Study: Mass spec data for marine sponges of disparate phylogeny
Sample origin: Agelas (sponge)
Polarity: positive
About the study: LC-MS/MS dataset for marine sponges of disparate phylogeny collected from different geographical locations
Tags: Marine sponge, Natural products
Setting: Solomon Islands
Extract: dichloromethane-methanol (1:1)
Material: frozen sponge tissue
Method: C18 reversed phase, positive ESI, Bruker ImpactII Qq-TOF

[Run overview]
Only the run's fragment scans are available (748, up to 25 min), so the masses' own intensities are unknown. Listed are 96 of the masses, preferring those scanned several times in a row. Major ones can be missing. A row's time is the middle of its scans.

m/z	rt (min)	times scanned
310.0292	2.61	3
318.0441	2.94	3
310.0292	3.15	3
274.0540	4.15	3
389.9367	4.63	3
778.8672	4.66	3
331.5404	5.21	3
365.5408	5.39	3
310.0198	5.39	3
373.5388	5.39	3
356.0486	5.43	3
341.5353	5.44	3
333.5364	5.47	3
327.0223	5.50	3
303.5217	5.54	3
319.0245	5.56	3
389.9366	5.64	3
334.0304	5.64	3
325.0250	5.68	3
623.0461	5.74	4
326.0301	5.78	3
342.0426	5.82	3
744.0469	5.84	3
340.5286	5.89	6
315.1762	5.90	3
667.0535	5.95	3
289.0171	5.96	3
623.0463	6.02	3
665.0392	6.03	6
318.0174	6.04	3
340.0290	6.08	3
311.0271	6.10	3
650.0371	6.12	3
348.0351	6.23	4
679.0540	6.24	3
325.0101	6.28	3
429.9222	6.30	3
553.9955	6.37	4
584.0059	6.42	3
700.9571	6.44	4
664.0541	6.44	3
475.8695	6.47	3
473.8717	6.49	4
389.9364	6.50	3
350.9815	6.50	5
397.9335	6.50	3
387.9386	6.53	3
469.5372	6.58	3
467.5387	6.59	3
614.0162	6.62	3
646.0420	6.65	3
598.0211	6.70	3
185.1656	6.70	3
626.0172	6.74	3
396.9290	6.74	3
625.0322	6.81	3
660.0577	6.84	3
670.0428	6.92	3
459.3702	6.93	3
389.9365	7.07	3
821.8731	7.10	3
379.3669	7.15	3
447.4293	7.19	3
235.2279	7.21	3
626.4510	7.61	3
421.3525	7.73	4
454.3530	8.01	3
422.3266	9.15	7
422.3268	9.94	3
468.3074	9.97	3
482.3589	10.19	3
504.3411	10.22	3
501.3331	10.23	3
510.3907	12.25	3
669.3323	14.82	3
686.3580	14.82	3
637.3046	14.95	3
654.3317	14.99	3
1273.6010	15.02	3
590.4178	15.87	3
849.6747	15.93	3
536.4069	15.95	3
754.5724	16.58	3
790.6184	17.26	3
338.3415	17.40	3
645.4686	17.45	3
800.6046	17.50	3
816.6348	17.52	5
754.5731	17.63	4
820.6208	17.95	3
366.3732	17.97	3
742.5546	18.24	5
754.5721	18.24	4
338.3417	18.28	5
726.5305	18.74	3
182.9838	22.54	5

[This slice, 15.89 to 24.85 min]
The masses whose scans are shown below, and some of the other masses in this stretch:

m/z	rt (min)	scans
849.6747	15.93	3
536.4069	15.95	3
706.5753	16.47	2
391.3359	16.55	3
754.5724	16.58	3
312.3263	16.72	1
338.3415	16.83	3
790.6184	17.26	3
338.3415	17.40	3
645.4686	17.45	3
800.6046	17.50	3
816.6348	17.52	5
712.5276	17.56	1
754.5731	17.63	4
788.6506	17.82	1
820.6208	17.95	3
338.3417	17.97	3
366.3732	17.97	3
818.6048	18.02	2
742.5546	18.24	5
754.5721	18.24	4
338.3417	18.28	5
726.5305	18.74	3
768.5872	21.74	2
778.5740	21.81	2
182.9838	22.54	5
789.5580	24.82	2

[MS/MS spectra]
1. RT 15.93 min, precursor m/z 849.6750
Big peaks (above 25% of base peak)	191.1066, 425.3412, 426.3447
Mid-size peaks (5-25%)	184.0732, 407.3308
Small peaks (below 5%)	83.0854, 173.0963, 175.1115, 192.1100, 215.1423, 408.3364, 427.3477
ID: Tentative composition C58H89O4+. Estimated probability 0.75.
Annotated peaks:
  191.1066 C12H15O2+
  407.3308 C29H43O+
  425.3412 C29H45O2+

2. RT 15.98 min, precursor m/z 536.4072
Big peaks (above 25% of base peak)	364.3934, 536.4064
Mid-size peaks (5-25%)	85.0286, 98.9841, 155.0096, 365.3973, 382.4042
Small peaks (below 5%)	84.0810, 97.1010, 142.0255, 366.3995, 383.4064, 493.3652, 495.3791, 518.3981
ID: A weak lead: LPE O-23:1, C28H58NO6P, [M+H]+. Estimated probability 0.74.
Annotated peaks:
  84.0810 C5H10N+
  85.0286 C4H5O2+
  98.9841 H4O4P+
  155.0096 C3H8O5P+
  364.3934 C25H50N+
  382.4042 C25H52NO+
  518.3981 C28H57NO5P+ (H2O lost)
  536.4064 C28H59NO6P+ (precursor)

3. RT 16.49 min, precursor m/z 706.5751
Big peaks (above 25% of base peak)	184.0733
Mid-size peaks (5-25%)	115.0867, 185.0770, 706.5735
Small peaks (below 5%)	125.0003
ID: Likely formula C39H80NO7P ([M+H]+, ion C39H81NO7P+). Estimated probability 0.88.
Annotated peaks:
  125.0003 C2H6O4P+
  184.0733 C5H15NO4P+
  706.5735 C39H81NO7P+ (precursor)

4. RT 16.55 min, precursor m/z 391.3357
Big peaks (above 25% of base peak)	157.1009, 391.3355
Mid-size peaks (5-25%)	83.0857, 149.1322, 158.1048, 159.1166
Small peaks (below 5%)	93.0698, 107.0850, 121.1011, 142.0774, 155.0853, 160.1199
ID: Tentative composition C29H43+. This ion alone may not settle the call. Estimated probability 0.63.
Annotated peaks:
  83.0857 C6H11+
  93.0698 C7H9+
  107.0850 C8H11+
  121.1011 C9H13+
  149.1322 C11H17+
  155.0853 C12H11+
  157.1009 C12H13+
  159.1166 C12H15+
  391.3355 C29H43+ (precursor)

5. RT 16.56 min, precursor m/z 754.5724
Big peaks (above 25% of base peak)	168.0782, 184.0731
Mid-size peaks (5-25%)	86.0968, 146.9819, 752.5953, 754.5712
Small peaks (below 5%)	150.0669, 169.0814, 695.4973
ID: Tentative composition C43H81NO7P+.
Annotated peaks:
  86.0968 C5H12N+
  168.0782 C5H15NO3P+
  184.0731 C5H15NO4P+
  754.5712 C43H81NO7P+ (precursor)

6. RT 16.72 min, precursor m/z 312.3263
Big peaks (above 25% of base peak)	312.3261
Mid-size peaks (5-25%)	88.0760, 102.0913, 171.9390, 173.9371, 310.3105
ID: Likely formula C20H41NO ([M+H]+, ion C20H42NO+).

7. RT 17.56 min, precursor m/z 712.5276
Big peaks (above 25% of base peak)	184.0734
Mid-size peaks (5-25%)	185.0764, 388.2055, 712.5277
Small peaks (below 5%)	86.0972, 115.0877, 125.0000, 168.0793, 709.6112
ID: Lipid: PC O-32:4 (C40H74NO7P, [M+H]+).
Annotated peaks:
  125.0000 C2H6O4P+
  184.0734 C5H15NO4P+
  712.5277 C40H75NO7P+ (precursor)

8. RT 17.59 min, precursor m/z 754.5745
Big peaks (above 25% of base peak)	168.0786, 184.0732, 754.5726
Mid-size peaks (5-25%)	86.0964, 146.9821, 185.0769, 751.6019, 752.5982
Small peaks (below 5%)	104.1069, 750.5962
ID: Tentative composition C43H81NO7P+. Estimated probability 0.66.
Annotated peaks:
  86.0964 C5H12N+
  104.1069 C5H14NO+
  168.0786 C5H15NO3P+
  184.0732 C5H15NO4P+
  754.5726 C43H81NO7P+ (precursor)

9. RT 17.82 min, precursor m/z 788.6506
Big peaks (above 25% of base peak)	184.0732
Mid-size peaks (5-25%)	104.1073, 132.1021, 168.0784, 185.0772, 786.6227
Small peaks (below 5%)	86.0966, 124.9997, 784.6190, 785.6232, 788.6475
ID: Level 3: PC O-37:1 | C45H90NO7P | [M+H]+. Only the total of carbons and double bonds is known.
Annotated peaks:
  104.1073 C5H14NO+
  132.1021 C6H14NO2+
  168.0784 C5H15NO3P+
  184.0732 C5H15NO4P+
  788.6475 C45H91NO7P+ (precursor)

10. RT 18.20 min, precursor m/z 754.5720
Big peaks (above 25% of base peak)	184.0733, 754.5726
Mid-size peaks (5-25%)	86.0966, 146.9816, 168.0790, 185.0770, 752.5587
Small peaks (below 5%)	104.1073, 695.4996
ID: Tentative composition C43H81NO7P+. Estimated probability 0.66.
Annotated peaks:
  86.0966 C5H12N+
  104.1073 C5H14NO+
  168.0790 C5H15NO3P+
  184.0733 C5H15NO4P+
  695.4996 C40H72O7P+ (C3H9N lost)
  754.5726 C43H81NO7P+ (precursor)

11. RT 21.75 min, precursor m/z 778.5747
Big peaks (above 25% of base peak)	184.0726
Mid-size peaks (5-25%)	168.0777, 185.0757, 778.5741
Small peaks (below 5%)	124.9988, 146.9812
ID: Likely formula C45H80NO7P ([M+H]+, ion C45H81NO7P+). Estimated probability 0.82.
Annotated peaks:
  168.0777 C5H15NO3P+
  184.0726 C5H15NO4P+
  778.5741 C45H81NO7P+ (precursor)

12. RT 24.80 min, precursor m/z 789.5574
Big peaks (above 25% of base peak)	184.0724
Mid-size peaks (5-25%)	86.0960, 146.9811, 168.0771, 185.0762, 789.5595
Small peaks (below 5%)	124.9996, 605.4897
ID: Tentative composition C44H80NNaO7P+. What was isolated is the M+1 isotope of that ion. Estimated probability 0.71.

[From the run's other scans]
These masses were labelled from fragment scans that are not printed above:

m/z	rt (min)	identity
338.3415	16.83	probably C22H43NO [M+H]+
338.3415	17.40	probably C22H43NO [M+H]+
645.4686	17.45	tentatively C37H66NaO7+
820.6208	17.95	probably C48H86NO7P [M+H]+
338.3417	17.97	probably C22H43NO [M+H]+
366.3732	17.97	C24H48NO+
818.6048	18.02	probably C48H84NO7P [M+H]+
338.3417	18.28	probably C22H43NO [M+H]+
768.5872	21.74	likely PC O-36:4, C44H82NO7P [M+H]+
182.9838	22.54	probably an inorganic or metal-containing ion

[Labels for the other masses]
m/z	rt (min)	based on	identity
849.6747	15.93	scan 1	tentatively C58H89O4+
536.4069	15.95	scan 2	tentatively LPE O-23:1, C28H58NO6P [M+H]+
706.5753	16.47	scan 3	probably C39H80NO7P [M+H]+
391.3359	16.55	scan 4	tentatively C29H43+
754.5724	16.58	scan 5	tentatively C43H81NO7P+
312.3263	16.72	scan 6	probably C20H41NO [M+H]+
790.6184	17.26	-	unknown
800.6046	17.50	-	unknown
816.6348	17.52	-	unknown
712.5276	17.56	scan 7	PC O-32:4, C40H74NO7P [M+H]+
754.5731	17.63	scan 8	tentatively C43H81NO7P+
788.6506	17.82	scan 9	PC O-37:1, C45H90NO7P [M+H]+
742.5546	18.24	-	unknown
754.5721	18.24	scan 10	tentatively C43H81NO7P+
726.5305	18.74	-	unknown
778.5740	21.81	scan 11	probably C45H80NO7P [M+H]+
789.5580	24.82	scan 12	perhaps an isotope peak of C44H80NNaO7P+